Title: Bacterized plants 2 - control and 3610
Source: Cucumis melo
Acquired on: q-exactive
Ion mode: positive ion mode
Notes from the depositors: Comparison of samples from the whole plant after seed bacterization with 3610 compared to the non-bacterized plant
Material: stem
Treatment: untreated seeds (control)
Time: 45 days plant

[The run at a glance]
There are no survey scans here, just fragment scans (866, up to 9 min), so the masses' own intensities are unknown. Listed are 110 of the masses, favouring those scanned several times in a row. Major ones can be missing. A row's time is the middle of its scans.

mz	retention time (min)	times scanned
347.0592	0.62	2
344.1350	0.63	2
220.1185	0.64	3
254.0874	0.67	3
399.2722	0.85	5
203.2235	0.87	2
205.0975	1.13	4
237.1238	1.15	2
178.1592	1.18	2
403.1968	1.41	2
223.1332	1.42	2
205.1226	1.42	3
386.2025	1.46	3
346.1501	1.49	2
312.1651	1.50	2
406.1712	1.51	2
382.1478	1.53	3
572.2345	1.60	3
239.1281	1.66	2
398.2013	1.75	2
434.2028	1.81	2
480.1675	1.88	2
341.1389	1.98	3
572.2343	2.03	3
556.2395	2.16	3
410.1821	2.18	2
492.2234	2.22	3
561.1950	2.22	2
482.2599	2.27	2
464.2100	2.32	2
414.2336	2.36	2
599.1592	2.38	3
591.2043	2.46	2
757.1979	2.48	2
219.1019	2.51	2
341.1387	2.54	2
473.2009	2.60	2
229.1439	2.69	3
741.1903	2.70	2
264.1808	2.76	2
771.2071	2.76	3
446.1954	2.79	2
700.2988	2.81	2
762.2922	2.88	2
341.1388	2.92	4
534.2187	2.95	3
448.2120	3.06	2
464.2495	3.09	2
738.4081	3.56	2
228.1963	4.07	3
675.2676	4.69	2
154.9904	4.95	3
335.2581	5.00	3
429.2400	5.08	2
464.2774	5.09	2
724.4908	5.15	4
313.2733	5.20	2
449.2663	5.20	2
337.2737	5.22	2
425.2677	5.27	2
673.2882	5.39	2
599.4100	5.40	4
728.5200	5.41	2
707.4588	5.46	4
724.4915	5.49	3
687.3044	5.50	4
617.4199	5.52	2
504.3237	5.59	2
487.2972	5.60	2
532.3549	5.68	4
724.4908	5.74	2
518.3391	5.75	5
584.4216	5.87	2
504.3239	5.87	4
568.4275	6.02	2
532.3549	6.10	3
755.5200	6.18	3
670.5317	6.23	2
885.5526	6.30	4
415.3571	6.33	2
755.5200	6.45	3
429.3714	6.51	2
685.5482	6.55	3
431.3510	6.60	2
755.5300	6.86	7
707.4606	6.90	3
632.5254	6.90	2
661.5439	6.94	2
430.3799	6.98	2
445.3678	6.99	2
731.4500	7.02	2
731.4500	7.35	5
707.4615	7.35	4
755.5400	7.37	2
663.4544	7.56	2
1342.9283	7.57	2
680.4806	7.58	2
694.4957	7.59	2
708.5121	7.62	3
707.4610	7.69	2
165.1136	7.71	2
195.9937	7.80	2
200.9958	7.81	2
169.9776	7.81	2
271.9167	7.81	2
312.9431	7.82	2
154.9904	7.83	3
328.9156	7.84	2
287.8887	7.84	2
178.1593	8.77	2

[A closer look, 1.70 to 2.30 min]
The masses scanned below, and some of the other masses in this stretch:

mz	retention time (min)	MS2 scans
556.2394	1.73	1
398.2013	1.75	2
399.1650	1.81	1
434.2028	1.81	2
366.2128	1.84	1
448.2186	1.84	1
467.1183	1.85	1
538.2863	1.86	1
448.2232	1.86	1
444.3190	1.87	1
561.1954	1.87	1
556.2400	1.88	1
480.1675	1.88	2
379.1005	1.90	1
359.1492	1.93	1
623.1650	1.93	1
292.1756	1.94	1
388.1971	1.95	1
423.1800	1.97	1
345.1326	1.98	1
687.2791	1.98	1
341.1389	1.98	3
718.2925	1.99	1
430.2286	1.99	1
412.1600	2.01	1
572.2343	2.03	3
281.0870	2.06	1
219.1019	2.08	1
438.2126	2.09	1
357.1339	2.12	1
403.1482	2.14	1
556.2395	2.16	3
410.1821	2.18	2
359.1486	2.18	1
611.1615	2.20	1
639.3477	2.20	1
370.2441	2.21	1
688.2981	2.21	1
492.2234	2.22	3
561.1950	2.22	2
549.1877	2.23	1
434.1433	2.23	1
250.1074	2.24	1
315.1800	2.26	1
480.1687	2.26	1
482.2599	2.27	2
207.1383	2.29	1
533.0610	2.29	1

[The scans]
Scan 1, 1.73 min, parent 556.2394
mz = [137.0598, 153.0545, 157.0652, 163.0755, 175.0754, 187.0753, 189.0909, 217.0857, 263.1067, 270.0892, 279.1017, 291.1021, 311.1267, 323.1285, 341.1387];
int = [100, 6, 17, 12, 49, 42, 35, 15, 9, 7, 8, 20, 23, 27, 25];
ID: [M+NH4]+ of C26H34O12; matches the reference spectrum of COc1cc(C(O)C2COC(c3ccc(OC4OC(CO)C(O)C(O)C4O)c(OC)c3)C2CO)ccc1O. Regioisomers cannot be ruled out by MS2. (Lignans, neolignans and related compounds > Lignan glycosides).
Annotated peaks: 291.1021 = C19H15O3+; 279.1017 = C18H15O3+; 217.0857 = C13H13O3+; 189.0909 = C12H13O2+; 187.0753 = C12H11O2+; 175.0754 = C11H11O2+; 163.0755 = C10H11O2+; 157.0652 = C11H9O+; 153.0545 = C8H9O3+; 137.0598 = C8H9O2+

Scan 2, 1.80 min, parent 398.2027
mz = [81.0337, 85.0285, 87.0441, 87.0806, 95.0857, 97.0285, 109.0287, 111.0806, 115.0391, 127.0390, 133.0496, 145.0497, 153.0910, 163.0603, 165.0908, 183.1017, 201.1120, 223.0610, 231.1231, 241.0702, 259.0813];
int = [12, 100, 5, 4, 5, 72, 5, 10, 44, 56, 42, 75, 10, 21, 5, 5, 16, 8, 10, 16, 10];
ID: [M+NH4]+ of C16H28O10; a weak lead is C=C(C)CCOC1OC(COC2OCC(O)C(O)C2O)C(O)C(O)C1O or something close to it.
Chance of each structure for C16H28O10 [M+NH4]+: C=C(C)CCOC1OC(COC2OCC(O)C(O)C2O)C(O)C(O)C1O (0.08); C=C(C)CCOC1OC(COC2OC(CO)C(O)C2O)C(O)C(O)C1O (0.05); CCC=CCOC1OC(COC2OCC(O)C(O)C2O)C(O)C(O)C1O (0.05); other (0.82)
Annotated peaks: 231.1231 = C11H19O5+; 201.1120 = C10H17O4+; 183.1017 = C10H15O3+; 165.0908 = C10H13O2+; 163.0603 = C6H11O5+; 153.0910 = C9H13O2+; 145.0497 = C6H9O4+; 133.0496 = C5H9O4+; 127.0390 = C6H7O3+; 115.0391 = C5H7O3+; 111.0806 = C7H11O+; 109.0287 = C6H5O2+; 97.0285 = C5H5O2+; 95.0857 = C7H11+; 87.0806 = C5H11O+; 87.0441 = C4H7O2+; 85.0285 = C4H5O2+; 81.0337 = C5H5O+

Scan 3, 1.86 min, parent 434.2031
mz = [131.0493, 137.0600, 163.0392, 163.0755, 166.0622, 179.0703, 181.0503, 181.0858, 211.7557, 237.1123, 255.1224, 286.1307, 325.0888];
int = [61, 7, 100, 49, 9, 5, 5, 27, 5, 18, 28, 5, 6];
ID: [M+NH4]+ of C19H28O10; a weak lead is COc1cc(C=CCO)ccc1OC(CO)COC1OC(CO)C(O)C(O)C1O or something close to it. A better scan would help confirm this.
Chance of each structure for C19H28O10 [M+NH4]+: COc1cc(C=CCO)ccc1OC(CO)COC1OC(CO)C(O)C(O)C1O (0.23); COc1cc(C=CCOC(CO)COC2OC(CO)C(O)C(O)C2O)ccc1O (0.11); other (0.66)
Annotated peaks: 255.1224 = C13H19O5+; 237.1123 = C13H17O4+; 181.0858 = C10H13O3+; 181.0503 = C9H9O4+; 179.0703 = C10H11O3+; 163.0755 = C10H11O2+; 163.0392 = C9H7O3+; 137.0600 = C8H9O2+; 131.0493 = C9H7O+

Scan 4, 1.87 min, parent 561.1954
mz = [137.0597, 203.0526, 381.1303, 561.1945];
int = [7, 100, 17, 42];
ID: Likely Tanegoside (Not validated), COc1cc(C2OCC(C(OC3OC(CO)C(O)C(O)C3O)c3ccc(O)c(OC)c3)C2CO)ccc1O or a close isomer (C26H34O12, [M+Na]+). Likely class: Lignan glycosides.
Chance of each structure for C26H34O12 [M+Na]+: Tanegoside (Not validated), COc1cc(C2OCC(C(OC3OC(CO)C(O)C(O)C3O)c3ccc(O)c(OC)c3)C2CO)ccc1O (0.18); other (0.82)
Annotated peaks: 561.1945 = precursor; 381.1303 = C20H22NaO6+; 203.0526 = C6H12NaO6+; 137.0597 = C8H9O2+

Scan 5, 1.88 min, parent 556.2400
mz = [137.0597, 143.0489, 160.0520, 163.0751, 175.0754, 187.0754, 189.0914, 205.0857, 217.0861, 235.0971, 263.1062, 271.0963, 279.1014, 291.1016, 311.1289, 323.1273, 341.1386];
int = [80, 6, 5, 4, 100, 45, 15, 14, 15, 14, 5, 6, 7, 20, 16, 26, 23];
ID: Comes out with scan 4, and the two masses fit one molecule, C26H34O12, as [M+Na]+ there and [M+NH4]+ here. From this scan alone: C26H34O12, [M+NH4]+, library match (level 2). SMILES COc1cc(C(O)C2COC(c3ccc(OC4OC(CO)C(O)C(O)C4O)c(OC)c3)C2CO)ccc1O The isomer olivil 4-O-glucopyranoside (COc1cc(CC2(O)COC(c3ccc(OC4OC(CO)C(O)C(O)C4O)c(OC)c3)C2CO)ccc1O) fits about as well.
Annotated peaks: 291.1016 = C19H15O3+; 279.1014 = C18H15O3+; 271.0963 = C16H15O4+; 217.0861 = C13H13O3+; 205.0857 = C12H13O3+; 189.0914 = C12H13O2+; 187.0754 = C12H11O2+; 175.0754 = C11H11O2+; 163.0751 = C10H11O2+; 137.0597 = C8H9O2+

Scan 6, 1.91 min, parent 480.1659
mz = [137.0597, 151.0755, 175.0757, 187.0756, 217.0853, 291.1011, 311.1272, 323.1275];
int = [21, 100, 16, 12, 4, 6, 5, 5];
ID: Level 4: C26H26NO8+.
Annotated peaks: 323.1275 = C20H19O4+; 311.1272 = C19H19O4+; 291.1011 = C19H15O3+; 217.0853 = C13H13O3+; 187.0756 = C12H11O2+; 175.0757 = C11H11O2+; 151.0755 = C9H11O2+; 137.0597 = C8H9O2+

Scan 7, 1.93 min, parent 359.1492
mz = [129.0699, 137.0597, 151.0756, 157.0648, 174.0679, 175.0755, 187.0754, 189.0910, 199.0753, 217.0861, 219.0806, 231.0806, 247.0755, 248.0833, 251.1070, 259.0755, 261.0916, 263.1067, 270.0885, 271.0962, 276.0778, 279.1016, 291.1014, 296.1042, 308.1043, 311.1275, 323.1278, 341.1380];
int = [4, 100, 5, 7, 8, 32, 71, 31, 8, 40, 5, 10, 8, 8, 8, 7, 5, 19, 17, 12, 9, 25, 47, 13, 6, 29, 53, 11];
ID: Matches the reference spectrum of pinoresinol. Formula C20H22O6, ion [M+H]+, structure COc1cc(C2OCC3C(c4ccc(O)c(OC)c4)OCC23)ccc1O.
Annotated peaks: 341.1380 = C20H21O5+; 323.1278 = C20H19O4+; 311.1275 = C19H19O4+; 296.1042 = C18H16O4+•; 291.1014 = C19H15O3+; 279.1016 = C18H15O3+; 271.0962 = C16H15O4+; 270.0885 = C16H14O4+•; 263.1067 = C18H15O2+; 259.0755 = C18H11O2+; 251.1070 = C17H15O2+; 247.0755 = C17H11O2+; 231.0806 = C17H11O+; 217.0861 = C13H13O3+; 199.0753 = C13H11O2+; 189.0910 = C12H13O2+; 187.0754 = C12H11O2+; 175.0755 = C11H11O2+; 157.0648 = C11H9O+; 151.0756 = C9H11O2+; 137.0597 = C8H9O2+; 129.0699 = C10H9+

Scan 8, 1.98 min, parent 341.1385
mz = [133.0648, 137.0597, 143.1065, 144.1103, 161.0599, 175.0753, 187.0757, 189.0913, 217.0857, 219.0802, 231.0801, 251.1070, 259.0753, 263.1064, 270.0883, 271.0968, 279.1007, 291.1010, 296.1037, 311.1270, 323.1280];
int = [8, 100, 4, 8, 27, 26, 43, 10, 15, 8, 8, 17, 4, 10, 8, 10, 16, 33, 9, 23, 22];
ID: Elutes with scan 7, and together they fit one molecule, C20H22O6, as [M+H]+ there and [M+H-H2O]+ here. The ion is then C20H21O5+.
Annotated peaks: 323.1280 = C20H19O4+; 311.1270 = C19H19O4+; 291.1010 = C19H15O3+; 279.1007 = C18H15O3+; 271.0968 = C16H15O4+; 263.1064 = C18H15O2+; 259.0753 = C18H11O2+; 251.1070 = C17H15O2+; 231.0801 = C17H11O+; 219.0802 = C16H11O+; 217.0857 = C13H13O3+; 189.0913 = C12H13O2+; 187.0757 = C12H11O2+; 175.0753 = C11H11O2+; 161.0599 = C10H9O2+; 143.1065 = C8H15O2+; 137.0597 = C8H9O2+; 133.0648 = C9H9O+

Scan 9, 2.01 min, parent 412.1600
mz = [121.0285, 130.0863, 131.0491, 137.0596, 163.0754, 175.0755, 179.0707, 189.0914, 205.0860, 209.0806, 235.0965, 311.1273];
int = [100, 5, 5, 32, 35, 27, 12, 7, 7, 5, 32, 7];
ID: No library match. Candidate ion formulas, none certain: C19H26NO9+ 0.84. If C19H26NO9+: fragment formulas: 235.0965 C13H15O4+, 209.0806 C11H13O4+, 205.0860 C12H13O3+, 189.0914 C12H13O2+, 179.0707 C10H11O3+, 175.0755 C11H11O2+, 163.0754 C10H11O2+, 137.0596 C8H9O2+, 131.0491 C9H7O+, 121.0285 C7H5O2+.

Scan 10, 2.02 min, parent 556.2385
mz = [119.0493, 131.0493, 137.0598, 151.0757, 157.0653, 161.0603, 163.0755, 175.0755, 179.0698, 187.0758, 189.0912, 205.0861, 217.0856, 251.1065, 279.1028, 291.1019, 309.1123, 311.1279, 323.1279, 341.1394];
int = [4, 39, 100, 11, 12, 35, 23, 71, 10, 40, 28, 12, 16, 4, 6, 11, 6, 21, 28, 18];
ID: [M+NH4]+ of C26H34O12; a weak lead is COc1cc(C(OC2OC(CO)C(O)C(O)C2O)C(CO)Oc2ccc(C=CCO)cc2OC)ccc1O or something close to it.
Annotated peaks: 291.1019 = C19H15O3+; 279.1028 = C18H15O3+; 251.1065 = C17H15O2+; 217.0856 = C13H13O3+; 205.0861 = C12H13O3+; 189.0912 = C12H13O2+; 187.0758 = C12H11O2+; 179.0698 = C10H11O3+; 175.0755 = C11H11O2+; 163.0755 = C10H11O2+; 161.0603 = C10H9O2+; 157.0653 = C11H9O+; 151.0757 = C9H11O2+; 137.0598 = C8H9O2+; 131.0493 = C9H7O+; 119.0493 = C8H7O+

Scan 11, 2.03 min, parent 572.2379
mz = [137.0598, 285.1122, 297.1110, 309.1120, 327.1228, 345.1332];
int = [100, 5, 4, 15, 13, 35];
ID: C26H38NO13+; most likely C26H34O13 as [M+NH4]+. No structure assigned.
Chance of each structure for C26H34O13 [M+NH4]+: COc1cc(C2OCC(O)(Cc3ccc(OC4OC(CO)C(O)C(O)C4O)c(OC)c3)C2(O)CO)ccc1O (0.06); COc1cc(CC2(O)COC(c3ccc(OC4OC(CO)C(O)C(O)C4O)c(OC)c3)C2(O)CO)ccc1O (0.04); other (0.90)
Annotated peaks: 345.1332 = C19H21O6+; 309.1120 = C19H17O4+; 297.1110 = C18H17O4+; 285.1122 = C17H17O4+; 137.0598 = C8H9O2+

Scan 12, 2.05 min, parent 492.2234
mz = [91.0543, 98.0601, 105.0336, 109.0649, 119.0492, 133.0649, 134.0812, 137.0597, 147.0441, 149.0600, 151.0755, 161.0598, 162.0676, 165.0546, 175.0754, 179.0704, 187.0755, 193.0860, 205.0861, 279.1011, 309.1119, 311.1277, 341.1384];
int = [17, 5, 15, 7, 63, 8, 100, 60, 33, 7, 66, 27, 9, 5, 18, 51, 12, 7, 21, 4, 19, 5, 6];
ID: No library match. Candidate ion formulas, none certain: C25H34NO9+ 0.81. The first would be C25H30O9 as [M+NH4]+. If C25H34NO9+: fragments: 341.1384 C20H21O5+, 311.1277 C19H19O4+, 205.0861 C12H13O3+, 193.0860 C11H13O3+, 187.0755 C12H11O2+, 179.0704 C10H11O3+, 175.0754 C11H11O2+, 165.0546 C9H9O3+, 161.0598 C10H9O2+, 151.0755 C9H11O2+, 149.0600 C9H9O2+, 147.0441 C9H7O2+, 137.0597 C8H9O2+, 133.0649 C9H9O+, 119.0492 C8H7O+, 109.0649 C7H9O+, 105.0336 C7H5O+, 91.0543 C7H7+.

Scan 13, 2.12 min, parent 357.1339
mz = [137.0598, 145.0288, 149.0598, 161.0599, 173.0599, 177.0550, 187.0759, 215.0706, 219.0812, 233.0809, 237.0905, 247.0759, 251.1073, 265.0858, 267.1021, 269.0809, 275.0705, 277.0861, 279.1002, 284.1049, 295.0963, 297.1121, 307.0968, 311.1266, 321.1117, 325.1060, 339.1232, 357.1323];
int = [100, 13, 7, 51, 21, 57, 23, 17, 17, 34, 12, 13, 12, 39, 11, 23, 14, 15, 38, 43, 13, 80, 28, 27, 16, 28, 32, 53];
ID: Composition C20H21O6+; not identified further.
Annotated peaks: 357.1323 = precursor; 339.1232 = C20H19O5+; 325.1060 = C19H17O5+; 321.1117 = C20H17O4+; 311.1266 = C19H19O4+; 307.0968 = C19H15O4+; 297.1121 = C18H17O4+; 295.0963 = C18H15O4+; 284.1049 = C17H16O4+•; 277.0861 = C18H13O3+; 275.0705 = C18H11O3+; 269.0809 = C16H13O4+; 267.1021 = C17H15O3+; 265.0858 = C17H13O3+; 251.1073 = C17H15O2+; 247.0759 = C17H11O2+; 237.0905 = C16H13O2+; 233.0809 = C13H13O4+; 219.0812 = C16H11O+; 215.0706 = C13H11O3+; 187.0759 = C12H11O2+; 177.0550 = C10H9O3+; 173.0599 = C11H9O2+; 161.0599 = C10H9O2+; 149.0598 = C9H9O2+; 145.0288 = C9H5O2+; 137.0598 = C8H9O2+

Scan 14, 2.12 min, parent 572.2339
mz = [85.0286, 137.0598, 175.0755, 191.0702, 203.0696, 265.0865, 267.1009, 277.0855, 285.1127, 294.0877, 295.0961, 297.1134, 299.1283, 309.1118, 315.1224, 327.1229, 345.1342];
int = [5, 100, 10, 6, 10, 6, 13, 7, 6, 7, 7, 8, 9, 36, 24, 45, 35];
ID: C26H38NO13+; most likely C26H34O13 as [M+NH4]+. No structure assigned.
Chance of each structure for C26H34O13 [M+NH4]+: COc1cc(C2OCC(O)(Cc3ccc(OC4OC(CO)C(O)C(O)C4O)c(OC)c3)C2(O)CO)ccc1O (0.06); COc1cc(CC2(O)COC(c3ccc(OC4OC(CO)C(O)C(O)C4O)c(OC)c3)C2(O)CO)ccc1O (0.04); other (0.90)
Annotated peaks: 345.1342 = C19H21O6+; 315.1224 = C18H19O5+; 309.1118 = C19H17O4+; 299.1283 = C18H19O4+; 297.1134 = C18H17O4+; 295.0961 = C18H15O4+; 285.1127 = C17H17O4+; 277.0855 = C18H13O3+; 267.1009 = C17H15O3+; 265.0865 = C17H13O3+; 203.0696 = C12H11O3+; 191.0702 = C11H11O3+; 175.0755 = C11H11O2+; 137.0598 = C8H9O2+; 85.0286 = C4H5O2+

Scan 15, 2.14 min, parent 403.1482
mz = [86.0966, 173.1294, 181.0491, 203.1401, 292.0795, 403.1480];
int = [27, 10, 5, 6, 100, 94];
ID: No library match. Candidate ion formulas, none certain: C18H24N2NaO7+ 0.37. Low-mass fragments fit 86.0966 C5H12N+. Often a marker: 86.0966 (leucine or isoleucine immonium); isomers are possible.

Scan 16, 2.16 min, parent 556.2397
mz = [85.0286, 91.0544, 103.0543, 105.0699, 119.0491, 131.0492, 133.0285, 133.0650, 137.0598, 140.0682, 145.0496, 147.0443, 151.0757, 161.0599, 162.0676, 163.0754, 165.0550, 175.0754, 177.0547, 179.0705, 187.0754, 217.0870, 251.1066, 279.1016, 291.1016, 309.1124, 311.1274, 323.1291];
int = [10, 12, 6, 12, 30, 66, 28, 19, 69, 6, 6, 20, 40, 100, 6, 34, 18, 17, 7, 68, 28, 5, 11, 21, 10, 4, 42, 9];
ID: [M+NH4]+ of C26H34O12; a weak lead is COc1cc(C(OC2OC(CO)C(O)C(O)C2O)C(CO)Oc2ccc(C=CCO)cc2OC)ccc1O or something close to it.
Annotated peaks: 291.1016 = C19H15O3+; 279.1016 = C18H15O3+; 251.1066 = C17H15O2+; 217.0870 = C13H13O3+; 187.0754 = C12H11O2+; 179.0705 = C10H11O3+; 177.0547 = C10H9O3+; 175.0754 = C11H11O2+; 165.0550 = C9H9O3+; 163.0754 = C10H11O2+; 161.0599 = C10H9O2+; 151.0757 = C9H11O2+; 147.0443 = C9H7O2+; 145.0496 = C6H9O4+; 137.0598 = C8H9O2+; 133.0650 = C9H9O+; 133.0285 = C8H5O2+; 131.0492 = C9H7O+; 119.0491 = C8H7O+; 105.0699 = C8H9+; 103.0543 = C8H7+; 91.0544 = C7H7+; 85.0286 = C4H5O2+

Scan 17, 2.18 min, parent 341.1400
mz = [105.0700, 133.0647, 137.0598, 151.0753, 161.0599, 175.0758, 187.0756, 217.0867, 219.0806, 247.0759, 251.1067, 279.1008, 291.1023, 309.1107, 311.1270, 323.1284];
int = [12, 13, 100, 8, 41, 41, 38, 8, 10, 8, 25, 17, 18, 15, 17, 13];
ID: This mass peaks at the same time as that of scan 7, and the two masses fit one molecule, C20H22O6, as [M+H]+ there and [M+H-H2O]+ here. The ion is then C20H21O5+.
Annotated peaks: 323.1284 = C20H19O4+; 311.1270 = C19H19O4+; 291.1023 = C19H15O3+; 279.1008 = C18H15O3+; 251.1067 = C17H15O2+; 247.0759 = C17H11O2+; 219.0806 = C16H11O+; 217.0867 = C13H13O3+; 187.0756 = C12H11O2+; 175.0758 = C11H11O2+; 161.0599 = C10H9O2+; 151.0753 = C9H11O2+; 137.0598 = C8H9O2+; 133.0647 = C9H9O+; 105.0700 = C8H9+

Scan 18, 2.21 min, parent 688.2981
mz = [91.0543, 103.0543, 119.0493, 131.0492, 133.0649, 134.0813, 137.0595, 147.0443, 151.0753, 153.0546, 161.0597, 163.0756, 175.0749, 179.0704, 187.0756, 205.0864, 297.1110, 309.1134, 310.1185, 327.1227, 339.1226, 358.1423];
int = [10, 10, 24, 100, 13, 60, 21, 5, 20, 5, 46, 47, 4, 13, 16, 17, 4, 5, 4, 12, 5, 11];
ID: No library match. Candidate ion formulas, none certain: C35H46NO13+ 0.28. Low-mass fragments fit 153.0546 C8H9O3+, 134.0813 C5H12NO3+, 103.0543 C8H7+, 91.0543 C7H7+.

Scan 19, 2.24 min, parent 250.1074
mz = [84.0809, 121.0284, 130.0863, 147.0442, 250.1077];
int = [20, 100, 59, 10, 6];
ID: C13H16NO4+; most likely C13H15NO4 as [M+H]+. No structure assigned.
Chance of each structure for C13H15NO4 [M+H]+: 1-(4-hydroxybenzoyl)piperidine-2-carboxylic acid, O=C(O)C1CCCCN1C(=O)c1ccc(O)cc1 (0.12); 1-(4-hydroxybenzoyl)-2-methylpyrrolidine-2-carboxylic acid, CC1(C(=O)O)CCCN1C(=O)c1ccc(O)cc1 (0.05); other (0.83)
Annotated peaks: 250.1077 = precursor; 147.0442 = C9H7O2+; 130.0863 = C6H12NO2+; 121.0284 = C7H5O2+; 84.0809 = C5H10N+

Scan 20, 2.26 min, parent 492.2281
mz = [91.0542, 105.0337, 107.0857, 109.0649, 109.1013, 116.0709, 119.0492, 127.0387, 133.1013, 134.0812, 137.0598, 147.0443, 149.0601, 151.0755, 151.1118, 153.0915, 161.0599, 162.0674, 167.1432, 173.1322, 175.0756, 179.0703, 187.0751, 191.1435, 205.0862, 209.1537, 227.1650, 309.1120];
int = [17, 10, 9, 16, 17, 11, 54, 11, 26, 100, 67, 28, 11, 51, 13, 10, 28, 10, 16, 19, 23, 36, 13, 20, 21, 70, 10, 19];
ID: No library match. Candidate ion formulas, none certain: C18H38NO14+ 0.42; C31H30N3O3+ 0.13. Low-mass fragments fit 173.1322 C13H17+, 167.1432 C11H19O+, 153.0915 C9H13O2+, 151.1118 C10H15O+, 134.0812 C5H12NO3+, 133.1013 C10H13+, 116.0709 C5H10NO2+, 109.1013 C8H13+, 109.0649 C7H9O+, 107.0857 C8H11+, 91.0542 C7H7+. Often a marker: 91.0542 (benzyl or tropylium); isomers are possible.

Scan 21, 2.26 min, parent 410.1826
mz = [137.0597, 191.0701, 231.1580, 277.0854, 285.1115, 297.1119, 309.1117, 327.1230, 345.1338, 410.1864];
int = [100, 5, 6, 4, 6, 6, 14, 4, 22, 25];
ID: C20H28NO8+; most likely C20H24O8 as [M+NH4]+. No structure assigned.
Chance of each structure for C20H24O8 [M+NH4]+: Massoniresinol, COc1cc(CC2(O)COC(c3ccc(O)c(OC)c3)C2(O)CO)ccc1O (0.09); COc1cc(C2Oc3c(OC)cc(C(O)C(O)CO)cc3C2CO)ccc1O (0.06); other (0.85)
Annotated peaks: 345.1338 = C19H21O6+; 327.1230 = C19H19O5+; 309.1117 = C19H17O4+; 297.1119 = C18H17O4+; 285.1115 = C17H17O4+; 277.0854 = C18H13O3+; 191.0701 = C11H11O3+; 137.0597 = C8H9O2+

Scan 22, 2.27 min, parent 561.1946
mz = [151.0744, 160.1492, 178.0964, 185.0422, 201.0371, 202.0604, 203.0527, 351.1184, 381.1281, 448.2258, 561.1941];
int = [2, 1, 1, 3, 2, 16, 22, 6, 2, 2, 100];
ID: This mass peaks at the same time as that of scan 10, and together they fit one molecule, C26H34O12, as [M+NH4]+ there and [M+Na]+ here. [M+Na]+ of C26H34O12; a weak lead is COc1cc(C(OC2OC(CO)C(O)C(O)C2O)C(CO)Oc2ccc(C=CCO)cc2OC)ccc1O or something close to it. Likely class: Organooxygen compounds.
Chance of each structure for C26H34O12 [M+Na]+: COc1cc(C(OC2OC(CO)C(O)C(O)C2O)C(CO)Oc2ccc(C=CCO)cc2OC)ccc1O (0.23); COc1ccc(C(OC2OC(CO)C(O)C(O)C2O)C(CO)Oc2ccc(C=CCO)cc2OC)cc1O (0.10); Citrusin A, COc1cc(C=CCO)ccc1OC(CO)C(O)c1ccc(OC2OC(CO)C(O)C(O)C2O)c(OC)c1 (0.06); COc1cc(C(O)C(COC2OC(CO)C(O)C(O)C2O)Oc2ccc(C=CCO)cc2OC)ccc1O (0.05); other (0.56)
Annotated peaks: 561.1941 = precursor; 203.0527 = C6H12NaO6+; 202.0604 = C10H11NaO3+•; 201.0371 = C6H10NaO6+; 185.0422 = C6H10NaO5+

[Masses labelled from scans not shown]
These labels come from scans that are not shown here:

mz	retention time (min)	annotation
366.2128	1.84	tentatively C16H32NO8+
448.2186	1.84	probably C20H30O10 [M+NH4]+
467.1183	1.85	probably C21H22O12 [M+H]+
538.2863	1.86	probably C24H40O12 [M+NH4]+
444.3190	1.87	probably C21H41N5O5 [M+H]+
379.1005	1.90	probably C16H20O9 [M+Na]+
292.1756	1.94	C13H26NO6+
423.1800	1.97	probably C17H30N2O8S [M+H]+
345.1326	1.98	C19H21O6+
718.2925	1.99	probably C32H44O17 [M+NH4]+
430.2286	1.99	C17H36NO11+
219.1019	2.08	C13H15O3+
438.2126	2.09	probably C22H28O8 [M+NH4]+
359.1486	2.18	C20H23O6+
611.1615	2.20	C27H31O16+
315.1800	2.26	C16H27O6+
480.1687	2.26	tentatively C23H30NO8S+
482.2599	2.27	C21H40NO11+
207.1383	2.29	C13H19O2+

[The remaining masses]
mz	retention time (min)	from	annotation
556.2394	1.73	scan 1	putatively COc1cc(C(O)C2COC(c3ccc(OC4OC(CO)C(O)C(O)C4O)c(OC)c3)C2CO)ccc1O or an isomer, C26H34O12 [M+NH4]+
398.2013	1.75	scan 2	tentatively C=C(C)CCOC1OC(COC2OCC(O)C(O)C2O)C(O)C(O)C1O or an isomer, C16H28O10 [M+NH4]+
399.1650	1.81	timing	probably [M+H-H2O]+ of the molecule that gives 434.2028 (tentatively COc1cc(C=CCO)ccc1OC(CO)COC1OC(CO)C(O)C(O)C1O or an isomer)
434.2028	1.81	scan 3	tentatively COc1cc(C=CCO)ccc1OC(CO)COC1OC(CO)C(O)C(O)C1O or an isomer, C19H28O10 [M+NH4]+
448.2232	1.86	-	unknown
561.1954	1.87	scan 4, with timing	likely Tanegoside (Not validated) or an isomer, C26H34O12 [M+Na]+, though it may just be [M+Na]+ of the molecule that gives 556.2400 (C26H34O12)
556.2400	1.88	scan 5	putatively COc1cc(C(O)C2COC(c3ccc(OC4OC(CO)C(O)C(O)C4O)c(OC)c3)C2CO)ccc1O or an isomer, C26H34O12 [M+NH4]+
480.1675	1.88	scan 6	C26H26NO8+
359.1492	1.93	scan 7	putatively pinoresinol, C20H22O6 [M+H]+
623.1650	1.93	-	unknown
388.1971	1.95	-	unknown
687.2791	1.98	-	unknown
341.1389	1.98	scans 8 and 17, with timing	probably [M+H-H2O]+ of the molecule that gives 359.1492 (putatively pinoresinol)
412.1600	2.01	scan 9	unknown
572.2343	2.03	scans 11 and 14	probably C26H34O13 [M+NH4]+
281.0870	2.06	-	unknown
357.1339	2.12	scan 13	C20H21O6+
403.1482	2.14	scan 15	unknown
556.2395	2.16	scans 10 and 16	tentatively COc1cc(C(OC2OC(CO)C(O)C(O)C2O)C(CO)Oc2ccc(C=CCO)cc2OC)ccc1O or an isomer, C26H34O12 [M+NH4]+
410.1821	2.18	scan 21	probably C20H24O8 [M+NH4]+
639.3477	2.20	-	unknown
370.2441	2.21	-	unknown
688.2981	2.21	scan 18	unknown
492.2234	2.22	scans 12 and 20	unknown
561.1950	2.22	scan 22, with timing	probably [M+Na]+ of the molecule that gives 556.2395 (C26H34O12)
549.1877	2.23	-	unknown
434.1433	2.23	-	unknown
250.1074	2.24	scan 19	probably C13H15NO4 [M+H]+
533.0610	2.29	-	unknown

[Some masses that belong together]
- At 1.81 min, 2 masses probably come from one molecule, tentatively COc1cc(C=CCO)ccc1OC(CO)COC1OC(CO)C(O)C(O)C1O or an isomer (C19H28O10): 434.2028 [M+NH4]+ and 399.1650 [M+H-H2O]+.
- At 1.93 min, 2 masses probably come from one molecule, putatively pinoresinol (C20H22O6): 359.1492 [M+H]+ and 341.1389 [M+H-H2O]+.
- At 2.16 min, 2 masses probably come from one molecule, tentatively COc1cc(C(OC2OC(CO)C(O)C(O)C2O)C(CO)Oc2ccc(C=CCO)cc2OC)ccc1O or an isomer (C26H34O12): 556.2395 [M+NH4]+ and 561.1950 [M+Na]+.